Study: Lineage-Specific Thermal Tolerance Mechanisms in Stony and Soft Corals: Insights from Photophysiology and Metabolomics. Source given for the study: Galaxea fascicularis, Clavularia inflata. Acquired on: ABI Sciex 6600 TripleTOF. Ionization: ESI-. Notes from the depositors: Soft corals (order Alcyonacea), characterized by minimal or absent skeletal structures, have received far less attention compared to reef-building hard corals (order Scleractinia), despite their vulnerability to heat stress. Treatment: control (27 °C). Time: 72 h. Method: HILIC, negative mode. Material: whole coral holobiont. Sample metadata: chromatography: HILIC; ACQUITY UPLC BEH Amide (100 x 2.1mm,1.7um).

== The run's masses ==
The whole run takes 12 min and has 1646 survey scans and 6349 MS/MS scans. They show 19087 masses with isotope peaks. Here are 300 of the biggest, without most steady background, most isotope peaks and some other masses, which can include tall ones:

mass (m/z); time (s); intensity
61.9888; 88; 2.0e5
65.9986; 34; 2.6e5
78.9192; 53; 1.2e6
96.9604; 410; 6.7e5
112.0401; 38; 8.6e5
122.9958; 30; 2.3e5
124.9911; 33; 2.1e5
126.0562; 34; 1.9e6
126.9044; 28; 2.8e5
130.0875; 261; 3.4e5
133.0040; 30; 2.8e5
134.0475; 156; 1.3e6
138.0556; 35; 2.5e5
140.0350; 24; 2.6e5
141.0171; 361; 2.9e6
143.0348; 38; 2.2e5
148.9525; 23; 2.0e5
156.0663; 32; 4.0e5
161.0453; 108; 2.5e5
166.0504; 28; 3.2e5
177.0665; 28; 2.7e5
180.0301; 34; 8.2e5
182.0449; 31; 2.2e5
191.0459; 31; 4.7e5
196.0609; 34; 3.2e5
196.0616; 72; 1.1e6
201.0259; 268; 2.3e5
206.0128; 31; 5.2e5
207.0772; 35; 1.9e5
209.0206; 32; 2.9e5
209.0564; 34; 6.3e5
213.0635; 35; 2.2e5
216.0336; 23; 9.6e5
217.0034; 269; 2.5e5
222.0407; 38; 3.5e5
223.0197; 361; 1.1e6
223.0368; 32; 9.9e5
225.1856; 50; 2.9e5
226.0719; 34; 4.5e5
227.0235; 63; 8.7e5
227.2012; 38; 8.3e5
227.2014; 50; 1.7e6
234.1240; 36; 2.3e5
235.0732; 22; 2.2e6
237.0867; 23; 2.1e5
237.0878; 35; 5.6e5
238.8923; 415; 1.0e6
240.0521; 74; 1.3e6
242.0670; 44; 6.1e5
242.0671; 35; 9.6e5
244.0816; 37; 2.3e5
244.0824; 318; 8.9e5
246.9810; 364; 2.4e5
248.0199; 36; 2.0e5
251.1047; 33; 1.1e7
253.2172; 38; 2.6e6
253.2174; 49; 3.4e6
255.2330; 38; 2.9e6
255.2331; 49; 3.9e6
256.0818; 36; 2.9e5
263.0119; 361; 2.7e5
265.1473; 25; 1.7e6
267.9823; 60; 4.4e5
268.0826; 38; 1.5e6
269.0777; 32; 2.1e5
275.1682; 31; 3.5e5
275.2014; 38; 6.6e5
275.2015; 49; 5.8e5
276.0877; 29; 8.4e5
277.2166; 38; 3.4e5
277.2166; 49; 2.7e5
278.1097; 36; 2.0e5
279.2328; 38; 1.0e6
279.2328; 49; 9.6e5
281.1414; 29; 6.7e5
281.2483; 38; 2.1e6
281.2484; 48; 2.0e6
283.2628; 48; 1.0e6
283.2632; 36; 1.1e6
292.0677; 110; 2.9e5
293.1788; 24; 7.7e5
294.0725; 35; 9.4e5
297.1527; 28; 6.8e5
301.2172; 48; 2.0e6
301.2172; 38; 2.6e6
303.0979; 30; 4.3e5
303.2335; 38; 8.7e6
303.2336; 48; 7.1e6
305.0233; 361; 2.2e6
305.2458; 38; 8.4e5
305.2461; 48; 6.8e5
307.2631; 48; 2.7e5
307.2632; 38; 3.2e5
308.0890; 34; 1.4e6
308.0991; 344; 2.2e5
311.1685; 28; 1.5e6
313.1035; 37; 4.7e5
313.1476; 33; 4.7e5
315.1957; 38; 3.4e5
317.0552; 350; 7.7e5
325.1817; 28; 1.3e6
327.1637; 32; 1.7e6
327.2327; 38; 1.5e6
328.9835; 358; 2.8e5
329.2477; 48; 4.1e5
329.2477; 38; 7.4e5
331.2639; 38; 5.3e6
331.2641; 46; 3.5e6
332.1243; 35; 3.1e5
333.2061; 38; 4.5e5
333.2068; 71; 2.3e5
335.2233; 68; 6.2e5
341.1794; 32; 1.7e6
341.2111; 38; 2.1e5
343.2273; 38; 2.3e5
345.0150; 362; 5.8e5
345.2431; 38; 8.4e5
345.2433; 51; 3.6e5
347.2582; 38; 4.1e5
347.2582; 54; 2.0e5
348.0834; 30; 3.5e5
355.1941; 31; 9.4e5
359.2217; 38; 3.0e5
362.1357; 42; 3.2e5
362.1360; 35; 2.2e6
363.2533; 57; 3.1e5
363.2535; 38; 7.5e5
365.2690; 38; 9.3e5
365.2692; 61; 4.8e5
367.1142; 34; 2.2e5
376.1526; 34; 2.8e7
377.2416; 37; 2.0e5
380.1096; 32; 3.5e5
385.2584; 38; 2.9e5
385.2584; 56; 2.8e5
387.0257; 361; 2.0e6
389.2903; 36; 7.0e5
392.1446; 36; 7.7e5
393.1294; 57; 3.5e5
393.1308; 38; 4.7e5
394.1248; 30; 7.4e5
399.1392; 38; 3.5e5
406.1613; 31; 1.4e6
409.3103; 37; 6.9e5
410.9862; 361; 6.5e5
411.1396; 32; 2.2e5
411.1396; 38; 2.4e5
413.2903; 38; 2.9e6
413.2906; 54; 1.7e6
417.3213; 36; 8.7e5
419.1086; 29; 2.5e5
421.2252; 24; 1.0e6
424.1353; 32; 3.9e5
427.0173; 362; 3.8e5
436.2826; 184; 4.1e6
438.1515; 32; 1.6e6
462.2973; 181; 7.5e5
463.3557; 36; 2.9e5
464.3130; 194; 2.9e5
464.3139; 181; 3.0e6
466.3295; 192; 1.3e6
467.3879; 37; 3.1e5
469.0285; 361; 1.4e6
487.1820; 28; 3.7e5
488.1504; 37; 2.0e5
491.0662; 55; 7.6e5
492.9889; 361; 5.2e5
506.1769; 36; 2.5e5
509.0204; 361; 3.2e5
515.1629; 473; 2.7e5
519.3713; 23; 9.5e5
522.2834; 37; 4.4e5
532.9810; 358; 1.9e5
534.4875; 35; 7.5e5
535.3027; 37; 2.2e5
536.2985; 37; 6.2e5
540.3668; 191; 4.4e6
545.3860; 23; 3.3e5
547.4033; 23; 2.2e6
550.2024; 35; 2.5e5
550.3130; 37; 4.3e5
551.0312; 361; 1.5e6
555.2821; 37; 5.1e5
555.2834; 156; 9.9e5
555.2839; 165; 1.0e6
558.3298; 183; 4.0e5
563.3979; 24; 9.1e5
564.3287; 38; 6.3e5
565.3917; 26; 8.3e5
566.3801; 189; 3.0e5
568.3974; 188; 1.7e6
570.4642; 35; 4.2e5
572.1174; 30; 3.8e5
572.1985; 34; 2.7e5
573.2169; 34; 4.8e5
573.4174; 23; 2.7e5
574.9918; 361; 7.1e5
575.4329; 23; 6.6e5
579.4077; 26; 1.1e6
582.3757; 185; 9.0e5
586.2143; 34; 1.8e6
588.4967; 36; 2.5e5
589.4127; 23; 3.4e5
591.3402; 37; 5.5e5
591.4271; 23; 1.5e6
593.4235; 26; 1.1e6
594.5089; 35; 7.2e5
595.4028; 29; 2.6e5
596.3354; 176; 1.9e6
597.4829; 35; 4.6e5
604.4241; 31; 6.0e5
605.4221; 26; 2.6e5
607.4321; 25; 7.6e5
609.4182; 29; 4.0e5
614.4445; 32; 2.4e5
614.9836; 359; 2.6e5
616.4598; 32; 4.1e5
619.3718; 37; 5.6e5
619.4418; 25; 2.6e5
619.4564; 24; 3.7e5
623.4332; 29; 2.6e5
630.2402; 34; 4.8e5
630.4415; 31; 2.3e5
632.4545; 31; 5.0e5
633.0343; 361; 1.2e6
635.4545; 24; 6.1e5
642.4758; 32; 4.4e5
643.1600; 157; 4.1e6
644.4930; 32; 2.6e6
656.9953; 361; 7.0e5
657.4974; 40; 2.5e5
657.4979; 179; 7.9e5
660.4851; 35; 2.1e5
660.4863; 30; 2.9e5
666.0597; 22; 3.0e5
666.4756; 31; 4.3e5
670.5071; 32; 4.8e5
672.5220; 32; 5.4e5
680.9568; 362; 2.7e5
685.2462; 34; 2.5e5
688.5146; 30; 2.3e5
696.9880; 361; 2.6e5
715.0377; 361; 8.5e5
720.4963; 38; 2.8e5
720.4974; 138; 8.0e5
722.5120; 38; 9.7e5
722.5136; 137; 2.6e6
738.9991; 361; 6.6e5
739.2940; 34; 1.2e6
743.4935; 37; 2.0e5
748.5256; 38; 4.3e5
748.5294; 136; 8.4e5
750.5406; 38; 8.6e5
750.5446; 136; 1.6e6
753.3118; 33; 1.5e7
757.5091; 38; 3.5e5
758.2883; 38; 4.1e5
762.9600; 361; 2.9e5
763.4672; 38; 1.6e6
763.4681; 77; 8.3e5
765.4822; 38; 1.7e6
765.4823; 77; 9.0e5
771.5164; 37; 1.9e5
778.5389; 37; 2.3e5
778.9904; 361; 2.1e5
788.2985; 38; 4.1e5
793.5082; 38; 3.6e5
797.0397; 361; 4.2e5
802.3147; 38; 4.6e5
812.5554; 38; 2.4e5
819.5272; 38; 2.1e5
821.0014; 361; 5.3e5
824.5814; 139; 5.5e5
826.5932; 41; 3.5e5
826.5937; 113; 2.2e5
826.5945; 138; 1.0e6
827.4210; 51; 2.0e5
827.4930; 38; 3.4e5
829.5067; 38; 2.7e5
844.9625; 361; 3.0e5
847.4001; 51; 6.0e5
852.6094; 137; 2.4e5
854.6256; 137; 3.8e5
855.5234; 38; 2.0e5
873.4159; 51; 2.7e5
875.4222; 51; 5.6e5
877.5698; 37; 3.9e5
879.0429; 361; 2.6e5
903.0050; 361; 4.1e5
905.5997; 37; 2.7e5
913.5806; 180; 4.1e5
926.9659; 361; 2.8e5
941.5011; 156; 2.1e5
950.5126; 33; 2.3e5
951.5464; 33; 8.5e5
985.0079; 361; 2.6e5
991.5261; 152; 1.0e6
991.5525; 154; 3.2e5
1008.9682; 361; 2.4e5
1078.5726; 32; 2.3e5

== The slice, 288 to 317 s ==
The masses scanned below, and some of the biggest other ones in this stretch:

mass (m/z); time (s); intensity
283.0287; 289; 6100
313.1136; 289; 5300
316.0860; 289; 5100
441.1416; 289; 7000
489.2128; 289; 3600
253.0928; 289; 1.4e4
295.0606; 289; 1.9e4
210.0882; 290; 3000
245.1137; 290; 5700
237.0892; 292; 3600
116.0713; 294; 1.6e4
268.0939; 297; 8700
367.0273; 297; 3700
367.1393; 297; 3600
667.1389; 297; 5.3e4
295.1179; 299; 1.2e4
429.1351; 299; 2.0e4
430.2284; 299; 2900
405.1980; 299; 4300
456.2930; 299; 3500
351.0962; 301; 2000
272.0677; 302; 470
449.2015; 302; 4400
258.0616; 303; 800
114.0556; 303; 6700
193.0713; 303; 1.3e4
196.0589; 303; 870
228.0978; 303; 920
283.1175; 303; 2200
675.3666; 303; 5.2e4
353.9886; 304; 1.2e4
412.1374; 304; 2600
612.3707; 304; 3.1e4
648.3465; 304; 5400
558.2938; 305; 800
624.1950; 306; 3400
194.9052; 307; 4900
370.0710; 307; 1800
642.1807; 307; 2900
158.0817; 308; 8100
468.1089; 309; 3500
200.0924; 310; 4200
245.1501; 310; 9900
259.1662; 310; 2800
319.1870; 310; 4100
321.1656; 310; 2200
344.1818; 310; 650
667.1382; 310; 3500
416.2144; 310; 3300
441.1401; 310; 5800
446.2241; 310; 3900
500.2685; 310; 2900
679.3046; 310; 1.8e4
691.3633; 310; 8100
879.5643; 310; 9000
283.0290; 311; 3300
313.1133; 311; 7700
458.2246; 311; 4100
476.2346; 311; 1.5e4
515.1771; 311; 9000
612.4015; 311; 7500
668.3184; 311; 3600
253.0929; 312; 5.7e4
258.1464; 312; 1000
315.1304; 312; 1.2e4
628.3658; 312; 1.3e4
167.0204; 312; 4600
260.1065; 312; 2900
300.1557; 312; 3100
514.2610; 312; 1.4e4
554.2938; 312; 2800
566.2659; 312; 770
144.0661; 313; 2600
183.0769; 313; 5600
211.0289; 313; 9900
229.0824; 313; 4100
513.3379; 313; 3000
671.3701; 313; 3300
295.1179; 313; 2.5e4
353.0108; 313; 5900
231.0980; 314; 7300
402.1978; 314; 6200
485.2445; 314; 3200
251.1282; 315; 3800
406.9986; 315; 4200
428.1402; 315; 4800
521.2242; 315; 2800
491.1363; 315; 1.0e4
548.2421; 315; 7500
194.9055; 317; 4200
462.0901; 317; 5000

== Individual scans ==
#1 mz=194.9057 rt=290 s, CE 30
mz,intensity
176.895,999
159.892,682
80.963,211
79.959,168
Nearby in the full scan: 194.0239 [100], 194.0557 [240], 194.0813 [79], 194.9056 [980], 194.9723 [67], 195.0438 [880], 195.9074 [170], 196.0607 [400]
Likely inorganic or metal-containing ion. This scan alone may not settle the call. (p = 0.78) The spectrum may be mixed.

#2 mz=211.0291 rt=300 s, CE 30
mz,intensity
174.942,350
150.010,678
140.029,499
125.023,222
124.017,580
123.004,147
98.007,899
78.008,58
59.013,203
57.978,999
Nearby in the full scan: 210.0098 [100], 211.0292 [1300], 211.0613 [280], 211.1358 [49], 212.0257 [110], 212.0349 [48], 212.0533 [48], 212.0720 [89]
C7H7N4O2S-; most likely C7H8N4O2S as [M-H]-. No structure assigned. Much of the strong signal is not assigned to this ion.

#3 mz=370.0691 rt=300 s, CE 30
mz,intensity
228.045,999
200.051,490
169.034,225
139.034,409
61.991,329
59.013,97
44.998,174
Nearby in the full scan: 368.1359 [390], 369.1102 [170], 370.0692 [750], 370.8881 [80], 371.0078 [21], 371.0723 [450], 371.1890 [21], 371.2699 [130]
By mass alone: 59.013 C2H3O2-.

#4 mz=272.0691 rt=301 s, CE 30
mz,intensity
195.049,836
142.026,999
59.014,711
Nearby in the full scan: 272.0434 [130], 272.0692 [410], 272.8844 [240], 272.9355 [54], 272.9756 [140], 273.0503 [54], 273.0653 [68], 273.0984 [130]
C10H14N3O4S-; most likely C10H15N3O4S as [M-H]-. No structure assigned. This scan alone may not settle the call. (p = 0.81).
Peaks:
- 142.026: C4H4N3O3-
- 59.014: C2H3O2-

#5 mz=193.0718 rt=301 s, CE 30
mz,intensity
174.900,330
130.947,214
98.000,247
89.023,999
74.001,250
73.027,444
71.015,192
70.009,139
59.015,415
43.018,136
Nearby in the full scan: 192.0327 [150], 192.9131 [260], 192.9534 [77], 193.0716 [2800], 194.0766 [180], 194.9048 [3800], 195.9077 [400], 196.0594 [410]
C7H13O6-; most likely C7H14O6 as [M-H]-. No structure assigned. (p = 0.82).
Peaks:
- 89.023: C3H5O3-
- 71.015: C3H3O2-
- 59.015: C2H3O2-
- 43.018: C2H3O-

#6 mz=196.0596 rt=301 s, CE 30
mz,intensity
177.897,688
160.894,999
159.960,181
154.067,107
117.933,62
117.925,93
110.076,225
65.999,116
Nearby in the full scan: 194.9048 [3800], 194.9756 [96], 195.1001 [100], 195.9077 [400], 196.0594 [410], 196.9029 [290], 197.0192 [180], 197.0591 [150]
Composition C9H10NO4-; not identified further. This scan alone may not settle the call. Much of the strong signal is not assigned to this ion.

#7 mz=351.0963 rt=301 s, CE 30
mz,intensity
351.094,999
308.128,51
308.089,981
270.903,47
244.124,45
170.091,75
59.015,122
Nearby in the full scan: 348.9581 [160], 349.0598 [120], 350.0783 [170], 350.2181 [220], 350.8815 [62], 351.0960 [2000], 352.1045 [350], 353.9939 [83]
Neutral losses: HNCO to 308.089. By mass alone: 59.015 C2H3O2-.

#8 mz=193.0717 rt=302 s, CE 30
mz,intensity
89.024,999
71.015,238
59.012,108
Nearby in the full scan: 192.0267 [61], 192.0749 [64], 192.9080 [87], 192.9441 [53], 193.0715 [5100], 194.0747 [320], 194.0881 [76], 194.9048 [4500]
C7H13O6-; most likely C7H14O6 as [M-H]-. No structure assigned. (p = 0.91).
Structure candidates for C7H14O6 [M-H]-, most likely first:
- 2-(hydroxymethyl)-6-methyloxane-2,3,4,5-tetrol, CC1OC(O)(CO)C(O)C(O)C1O (0.16)
- 2-(hydroxymethyl)-5-(methoxymethyl)oxolane-2,3,4-triol, COCC1OC(O)(CO)C(O)C1O (0.07)
- 7-deoxy-sedoheptulose, CC(O)C1OC(O)(CO)C(O)C1O (0.06)
- something else (0.71)
Peaks:
- 89.024: C3H5O3-
- 71.015: C3H3O2-

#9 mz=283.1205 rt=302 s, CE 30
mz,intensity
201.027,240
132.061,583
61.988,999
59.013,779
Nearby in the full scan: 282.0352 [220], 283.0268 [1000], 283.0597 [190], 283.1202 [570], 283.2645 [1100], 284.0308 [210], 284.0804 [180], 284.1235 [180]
Ion formula probably C14H19O6-. This scan alone may not settle the call. The spectrum may be mixed.

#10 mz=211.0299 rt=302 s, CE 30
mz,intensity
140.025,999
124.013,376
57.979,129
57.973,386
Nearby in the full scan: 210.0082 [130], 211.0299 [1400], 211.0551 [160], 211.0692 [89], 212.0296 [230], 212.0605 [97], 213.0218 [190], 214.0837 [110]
Composition C7H7N4O2S-; not identified further. This scan alone may not settle the call. Much of the strong signal is not assigned to this ion.

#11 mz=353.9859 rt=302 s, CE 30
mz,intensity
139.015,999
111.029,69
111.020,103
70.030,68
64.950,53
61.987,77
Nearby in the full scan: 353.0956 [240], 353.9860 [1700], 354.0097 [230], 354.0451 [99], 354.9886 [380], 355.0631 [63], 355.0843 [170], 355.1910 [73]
Candidate ion formulas, none certain: C12H8N3O6S2-, score 0.59. Top candidate: [M-H]- of C12H9N3O6S2. If C12H8N3O6S2-: peaks explained: 139.015 C5H3N2O3-, 111.020 C4H3N2O2-.

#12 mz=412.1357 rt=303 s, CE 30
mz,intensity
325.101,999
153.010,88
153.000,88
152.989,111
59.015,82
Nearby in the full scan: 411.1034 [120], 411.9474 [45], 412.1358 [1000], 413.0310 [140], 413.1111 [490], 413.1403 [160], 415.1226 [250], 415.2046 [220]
Candidate ion formulas, none certain: C18H26N3O4S2-, score 0.26; C15H27NO10P-, score 0.16. By mass alone: 59.015 C2H3O2-.

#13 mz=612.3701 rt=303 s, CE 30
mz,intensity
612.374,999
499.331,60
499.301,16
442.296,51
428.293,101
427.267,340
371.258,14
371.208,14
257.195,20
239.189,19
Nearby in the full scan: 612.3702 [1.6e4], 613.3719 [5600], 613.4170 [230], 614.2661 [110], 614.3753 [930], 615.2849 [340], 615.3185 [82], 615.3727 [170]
Candidate ion formulas, none certain: C39H50NO5-, score 0.37.

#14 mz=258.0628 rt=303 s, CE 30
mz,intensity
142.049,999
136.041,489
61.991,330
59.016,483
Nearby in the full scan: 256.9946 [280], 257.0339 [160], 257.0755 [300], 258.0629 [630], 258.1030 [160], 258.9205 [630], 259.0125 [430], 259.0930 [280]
Ion formula probably C10H12NO7-. (p = 0.60).
Peaks:
- 142.049: C6H8NO3-
- 136.041: C7H6NO2-

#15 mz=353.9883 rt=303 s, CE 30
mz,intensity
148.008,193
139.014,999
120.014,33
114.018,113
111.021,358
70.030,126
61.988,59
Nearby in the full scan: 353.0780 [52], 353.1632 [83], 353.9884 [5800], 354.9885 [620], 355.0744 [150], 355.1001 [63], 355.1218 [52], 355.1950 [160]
Candidate ion formulas, none certain: C8H10N3O9P2-, score 0.51. Top candidate: [M-H]- of C8H11N3O9P2. If C8H10N3O9P2-: fragments: 139.014 C5H3N2O3-, 114.018 C4H4NO3-, 70.030 C3H4NO-.

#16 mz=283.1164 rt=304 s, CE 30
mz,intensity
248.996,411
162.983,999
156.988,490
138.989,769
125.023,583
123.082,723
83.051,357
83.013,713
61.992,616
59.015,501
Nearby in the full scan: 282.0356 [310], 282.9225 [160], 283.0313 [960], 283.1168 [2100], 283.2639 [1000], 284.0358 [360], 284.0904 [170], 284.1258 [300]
Ion formula probably C14H19O6-. This scan alone may not settle the call. The spectrum may be mixed.

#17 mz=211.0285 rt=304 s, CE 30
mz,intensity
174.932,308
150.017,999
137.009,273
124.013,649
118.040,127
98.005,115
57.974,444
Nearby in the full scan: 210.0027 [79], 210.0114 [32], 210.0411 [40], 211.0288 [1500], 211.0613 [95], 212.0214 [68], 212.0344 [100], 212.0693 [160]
C7H7N4O2S-; most likely C7H8N4O2S as [M-H]-. No structure assigned. This scan alone may not settle the call. (p = 0.81).
Peaks:
- 137.009: C4HN4O2- loss of C3H6S
- 118.040: C6H4N3- loss of CH3NO2S
- 98.005: C4H4NS-
- 57.974: CNS-

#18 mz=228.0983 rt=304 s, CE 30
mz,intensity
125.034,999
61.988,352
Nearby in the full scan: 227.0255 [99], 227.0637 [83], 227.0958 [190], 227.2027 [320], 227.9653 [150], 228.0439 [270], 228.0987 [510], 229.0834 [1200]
Ion formula probably C9H14N3O4-. This ion alone may not settle the call. (p = 0.81) The spectrum may be mixed.
Peaks:
- 125.034: C5H5N2O2-

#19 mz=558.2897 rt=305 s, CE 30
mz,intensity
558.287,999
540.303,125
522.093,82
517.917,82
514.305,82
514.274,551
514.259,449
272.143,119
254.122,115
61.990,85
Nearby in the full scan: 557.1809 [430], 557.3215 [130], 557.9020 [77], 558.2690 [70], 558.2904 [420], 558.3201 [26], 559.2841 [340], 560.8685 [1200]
No annotation.

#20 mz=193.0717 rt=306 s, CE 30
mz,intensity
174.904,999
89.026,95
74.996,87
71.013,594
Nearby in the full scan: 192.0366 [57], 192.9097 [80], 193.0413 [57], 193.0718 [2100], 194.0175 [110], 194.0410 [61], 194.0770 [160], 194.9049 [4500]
Ion formula probably C7H13O6-. Much of the strong signal is not assigned to this ion.

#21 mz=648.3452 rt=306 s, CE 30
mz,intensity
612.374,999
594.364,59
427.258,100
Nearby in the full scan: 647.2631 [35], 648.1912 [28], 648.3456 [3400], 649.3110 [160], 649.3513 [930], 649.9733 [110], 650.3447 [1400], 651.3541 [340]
Candidate ion formulas, none certain: C32H55ClNO10-, score 0.11.

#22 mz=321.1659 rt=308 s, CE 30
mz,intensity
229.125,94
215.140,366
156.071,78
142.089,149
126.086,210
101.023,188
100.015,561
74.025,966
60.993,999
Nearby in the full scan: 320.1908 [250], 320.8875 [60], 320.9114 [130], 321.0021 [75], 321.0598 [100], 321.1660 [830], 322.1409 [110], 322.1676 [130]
Candidate ion formulas, none certain: C13H25N2O7-, score 0.39. By mass alone: 74.025 C2H4NO2-.

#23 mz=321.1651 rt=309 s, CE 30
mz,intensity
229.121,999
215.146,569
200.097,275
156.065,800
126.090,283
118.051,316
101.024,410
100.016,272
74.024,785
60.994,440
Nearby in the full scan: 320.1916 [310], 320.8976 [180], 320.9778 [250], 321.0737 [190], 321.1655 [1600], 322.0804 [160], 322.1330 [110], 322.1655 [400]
By mass alone: 74.024 C2H4NO2-.

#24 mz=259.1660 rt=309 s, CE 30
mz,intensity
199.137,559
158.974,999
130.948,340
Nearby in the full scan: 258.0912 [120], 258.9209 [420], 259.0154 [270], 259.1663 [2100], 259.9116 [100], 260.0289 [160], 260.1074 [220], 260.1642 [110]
Ion formula probably C12H23N2O4-. Much of the strong signal is not assigned to this ion.

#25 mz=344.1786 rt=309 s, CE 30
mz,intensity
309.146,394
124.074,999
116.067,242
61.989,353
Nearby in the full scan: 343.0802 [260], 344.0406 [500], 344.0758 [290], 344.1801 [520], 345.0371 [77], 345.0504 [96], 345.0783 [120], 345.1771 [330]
Composition C15H26N3O6-; not identified further. This scan alone may not settle the call. (p = 0.94) The spectrum may be mixed.
Peaks:
- 309.146: C15H21N2O5- loss of H2O + NH3

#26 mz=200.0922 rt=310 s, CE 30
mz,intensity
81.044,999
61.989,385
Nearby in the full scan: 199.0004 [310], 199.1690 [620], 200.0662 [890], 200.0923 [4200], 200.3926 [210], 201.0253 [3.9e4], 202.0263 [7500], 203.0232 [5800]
Ion formula probably C9H14NO4-. This scan alone may not settle the call.

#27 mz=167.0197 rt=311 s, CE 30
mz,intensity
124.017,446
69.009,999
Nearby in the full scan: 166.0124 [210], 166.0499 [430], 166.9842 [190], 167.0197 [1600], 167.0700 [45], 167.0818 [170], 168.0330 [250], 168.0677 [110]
Likely Uric acid, O=c1[nH]c(=O)c2[nH]c(O)nc2[nH]1 (C5H4N4O3, [M-H]-). This scan alone may not settle the call. (p = 0.71).
Structure candidates for C5H4N4O3 [M-H]-, most likely first:
- Uric acid, O=c1[nH]c(=O)c2[nH]c(O)nc2[nH]1 (0.71)
- 2-(1,2,4-oxadiazol-5-yl)imidazolidine-4,5-dione, O=C1NC(c2ncno2)NC1=O (0.04)
- something else (0.25)
Peaks:
- 69.009: C2HN2O- loss of C3H2N2O2

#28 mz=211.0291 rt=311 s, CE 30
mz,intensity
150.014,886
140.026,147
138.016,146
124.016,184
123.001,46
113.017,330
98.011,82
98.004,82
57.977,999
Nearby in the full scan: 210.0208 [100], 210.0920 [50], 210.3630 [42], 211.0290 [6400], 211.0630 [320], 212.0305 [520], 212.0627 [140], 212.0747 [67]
C7H7N4O2S-; most likely C7H8N4O2S as [M-H]-. No structure assigned. (p = 0.85).
Peaks:
- 150.014: C6H4N3S- loss of CH3NO2
- 124.016: C4H2N3O2- loss of C3H5NS
- 123.001: C5H3N2S- loss of C2H4N2O2
- 113.017: C4H5N2S- loss of C3H2N2O2
- 57.977: CNS-

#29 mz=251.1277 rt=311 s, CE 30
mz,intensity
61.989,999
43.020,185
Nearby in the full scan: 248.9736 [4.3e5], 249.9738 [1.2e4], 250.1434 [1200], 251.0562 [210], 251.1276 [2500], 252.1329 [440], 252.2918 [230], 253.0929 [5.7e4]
Ion formula probably C14H19O4-. May be an in-source fragment. Much of the strong signal is not assigned to this ion.

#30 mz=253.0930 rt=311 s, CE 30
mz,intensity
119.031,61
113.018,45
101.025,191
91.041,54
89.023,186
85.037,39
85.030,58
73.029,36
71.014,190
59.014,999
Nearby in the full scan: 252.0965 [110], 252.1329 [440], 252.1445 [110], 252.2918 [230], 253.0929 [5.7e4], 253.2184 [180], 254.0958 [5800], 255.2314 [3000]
C9H17O8-; most likely C9H18O8 as [M-H]-. No structure assigned. (p = 0.82).
Structure candidates for C9H18O8 [M-H]-, most likely first:
- OCC(O)COC1OC(CO)C(O)C(O)C1O (0.31)
- 2-(alpha-galactosyl)glycerol, OCC(CO)OC1OC(CO)C(O)C(O)C1O (0.26)
- monogalactosylglycerol, OCC1OC(C(O)(CO)CO)C(O)C(O)C1O (0.06)
- OCC(O)C(O)C(O)C1OC(CO)C(O)C1O (0.03)
- something else (0.34)
Peaks:
- 101.025: C4H5O3-
- 91.041: C3H7O3-
- 89.023: C3H5O3-
- 85.030: C4H5O2-
- 71.014: C3H3O2-
- 59.014: C2H3O2-

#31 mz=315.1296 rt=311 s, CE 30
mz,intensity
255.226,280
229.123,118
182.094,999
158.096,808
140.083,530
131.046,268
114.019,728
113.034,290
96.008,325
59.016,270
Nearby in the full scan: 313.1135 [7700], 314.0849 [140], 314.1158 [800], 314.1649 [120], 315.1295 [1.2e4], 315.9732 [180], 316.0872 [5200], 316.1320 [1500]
Ion formula probably C12H19N4O6-. (p = 0.69).
Peaks:
- 182.094: C8H12N3O2-
- 158.096: C11H12N-
- 140.083: C6H10N3O-
- 131.046: C4H7N2O3-
- 114.019: C4H4NO3-
- 113.034: C4H5N2O2-
- 96.008: C4H2NO2-

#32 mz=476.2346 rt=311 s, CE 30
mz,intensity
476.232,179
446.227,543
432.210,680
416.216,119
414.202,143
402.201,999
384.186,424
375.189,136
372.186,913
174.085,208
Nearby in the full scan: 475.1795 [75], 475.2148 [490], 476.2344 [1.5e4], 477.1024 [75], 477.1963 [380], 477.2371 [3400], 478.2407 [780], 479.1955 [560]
Neutral losses: CH2O to 446.227, C2H4O2 to 416.216.

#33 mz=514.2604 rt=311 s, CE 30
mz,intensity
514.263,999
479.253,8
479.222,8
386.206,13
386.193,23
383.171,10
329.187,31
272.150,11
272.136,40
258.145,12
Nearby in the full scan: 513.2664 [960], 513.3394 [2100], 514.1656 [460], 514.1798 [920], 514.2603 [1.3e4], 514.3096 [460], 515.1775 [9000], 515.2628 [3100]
Candidate ion formulas, none certain: C25H41NO8P-, score 0.28. Neutral losses: H2O + NH3 to 479.222.

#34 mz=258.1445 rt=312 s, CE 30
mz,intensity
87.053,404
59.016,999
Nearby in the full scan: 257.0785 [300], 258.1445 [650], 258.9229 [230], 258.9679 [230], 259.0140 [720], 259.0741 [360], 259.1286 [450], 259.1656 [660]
Ion formula probably C11H20N3O4-. This scan alone may not settle the call. Much of the strong signal is not assigned to this ion.

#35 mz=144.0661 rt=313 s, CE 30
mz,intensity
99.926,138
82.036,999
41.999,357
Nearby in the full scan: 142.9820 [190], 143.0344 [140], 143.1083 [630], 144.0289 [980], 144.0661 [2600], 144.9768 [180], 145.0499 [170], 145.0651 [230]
C6H10NO3-; most likely C6H11NO3 as [M-H]-. No structure assigned. Much of the strong signal is not assigned to this ion.

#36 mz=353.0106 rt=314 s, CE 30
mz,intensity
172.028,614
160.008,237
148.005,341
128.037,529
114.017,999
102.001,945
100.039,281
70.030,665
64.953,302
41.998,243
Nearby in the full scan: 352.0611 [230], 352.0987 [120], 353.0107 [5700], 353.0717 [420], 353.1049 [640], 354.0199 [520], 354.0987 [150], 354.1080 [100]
C10H13N2O8S2-; most likely C10H14N2O8S2 as [M-H]-. No structure assigned. (p = 0.95). Likely class: Carboxylic acids and derivatives.
Peaks:
- 160.008: C5H6NO3S-
- 102.001: C3H4NOS-
- 100.039: C4H6NO2-
- 70.030: C3H4NO-
- 64.953: HS2-
- 41.998: CNO-

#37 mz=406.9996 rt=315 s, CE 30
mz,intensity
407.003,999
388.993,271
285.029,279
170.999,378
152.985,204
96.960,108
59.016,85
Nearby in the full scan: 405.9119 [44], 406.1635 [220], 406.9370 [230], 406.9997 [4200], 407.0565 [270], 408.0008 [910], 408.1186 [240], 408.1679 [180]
Candidate ion formulas, none certain: C16H11N2O7S2-, score 0.20.

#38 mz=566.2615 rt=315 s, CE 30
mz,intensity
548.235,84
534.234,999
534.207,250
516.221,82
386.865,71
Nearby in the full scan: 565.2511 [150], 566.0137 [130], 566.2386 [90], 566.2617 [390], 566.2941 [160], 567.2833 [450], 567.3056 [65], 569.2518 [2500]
Candidate ion formulas, none certain: C28H40NO11-, score 0.12. Neutral losses: CH4O to 534.234.

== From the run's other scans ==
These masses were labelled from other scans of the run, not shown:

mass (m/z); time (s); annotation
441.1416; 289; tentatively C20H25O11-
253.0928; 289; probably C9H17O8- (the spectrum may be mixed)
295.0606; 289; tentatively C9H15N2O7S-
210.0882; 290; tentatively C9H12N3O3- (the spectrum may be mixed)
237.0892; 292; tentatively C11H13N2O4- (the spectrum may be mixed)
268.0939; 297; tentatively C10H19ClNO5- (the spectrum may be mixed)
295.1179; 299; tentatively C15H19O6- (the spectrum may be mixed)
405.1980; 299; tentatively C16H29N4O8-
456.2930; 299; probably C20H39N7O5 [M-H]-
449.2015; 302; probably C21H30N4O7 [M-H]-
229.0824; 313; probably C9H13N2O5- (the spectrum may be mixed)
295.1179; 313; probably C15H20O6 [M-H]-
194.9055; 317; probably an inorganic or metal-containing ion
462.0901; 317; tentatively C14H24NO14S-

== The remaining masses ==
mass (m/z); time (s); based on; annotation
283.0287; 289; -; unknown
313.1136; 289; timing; probably [M+CH3COO]- of the molecule that gives 253.0928 (C9H18O8)
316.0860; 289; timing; probably [M+NO3]- of the molecule that gives 253.0928 (C9H18O8)
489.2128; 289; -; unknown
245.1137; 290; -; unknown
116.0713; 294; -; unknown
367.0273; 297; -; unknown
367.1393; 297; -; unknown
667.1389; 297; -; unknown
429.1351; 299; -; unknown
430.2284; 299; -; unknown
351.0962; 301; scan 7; unknown
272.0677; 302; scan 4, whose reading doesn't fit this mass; unknown
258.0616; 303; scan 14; tentatively C10H12NO7-
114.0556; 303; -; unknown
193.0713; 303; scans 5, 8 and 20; probably C7H14O6 [M-H]-
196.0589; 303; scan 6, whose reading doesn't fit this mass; unknown
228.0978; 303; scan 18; tentatively C9H14N3O4- (the spectrum may be mixed)
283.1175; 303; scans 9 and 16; tentatively C14H19O6- (the spectrum may be mixed)
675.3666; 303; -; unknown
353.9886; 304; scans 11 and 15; unknown
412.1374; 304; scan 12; unknown
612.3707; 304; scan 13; unknown
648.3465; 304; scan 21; unknown
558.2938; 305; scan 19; unknown
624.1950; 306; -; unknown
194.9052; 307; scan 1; probably an inorganic or metal-containing ion
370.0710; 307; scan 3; unknown
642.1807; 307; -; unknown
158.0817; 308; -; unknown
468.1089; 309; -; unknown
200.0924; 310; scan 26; tentatively C9H14NO4-
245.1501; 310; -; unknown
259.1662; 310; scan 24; tentatively C12H23N2O4- (the spectrum may be mixed)
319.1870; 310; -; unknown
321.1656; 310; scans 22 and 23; unknown
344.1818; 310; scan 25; probably C15H26N3O6- (the spectrum may be mixed)
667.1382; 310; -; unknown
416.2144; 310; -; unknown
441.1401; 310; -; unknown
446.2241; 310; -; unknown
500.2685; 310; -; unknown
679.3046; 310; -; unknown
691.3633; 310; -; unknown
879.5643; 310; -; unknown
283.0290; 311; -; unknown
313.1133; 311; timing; probably [M+CH3COO]- of the molecule that gives 253.0929 (C9H18O8)
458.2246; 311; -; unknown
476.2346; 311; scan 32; unknown
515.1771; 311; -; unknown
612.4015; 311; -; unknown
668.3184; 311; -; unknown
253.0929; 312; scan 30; probably C9H18O8 [M-H]-
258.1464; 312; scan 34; tentatively C11H20N3O4- (the spectrum may be mixed)
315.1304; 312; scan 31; tentatively C12H19N4O6-
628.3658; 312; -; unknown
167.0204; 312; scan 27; likely Uric acid, C5H4N4O3 [M-H]-
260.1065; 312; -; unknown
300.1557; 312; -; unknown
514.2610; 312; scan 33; unknown
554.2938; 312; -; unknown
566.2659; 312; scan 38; unknown
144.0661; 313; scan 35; probably C6H11NO3 [M-H]- (the spectrum may be mixed)
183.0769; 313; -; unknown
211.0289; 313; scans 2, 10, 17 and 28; probably C7H8N4O2S [M-H]- (the spectrum may be mixed)
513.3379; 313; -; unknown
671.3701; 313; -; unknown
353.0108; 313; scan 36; probably C10H14N2O8S2 [M-H]-
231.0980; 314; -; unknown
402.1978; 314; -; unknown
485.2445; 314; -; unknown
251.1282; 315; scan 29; tentatively C14H19O4- (the spectrum may be mixed)
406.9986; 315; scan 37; unknown
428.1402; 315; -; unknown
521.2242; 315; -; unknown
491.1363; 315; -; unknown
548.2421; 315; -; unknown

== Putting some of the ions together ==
- At 289 s, 3 masses probably come from one molecule, C9H18O8: 253.0928 [M-H]-, 313.1136 [M+CH3COO]- and 316.0860 [M+NO3]-.
- At 312 s, 2 masses probably come from one molecule, C9H18O8: 253.0929 [M-H]- and 313.1133 [M+CH3COO]-.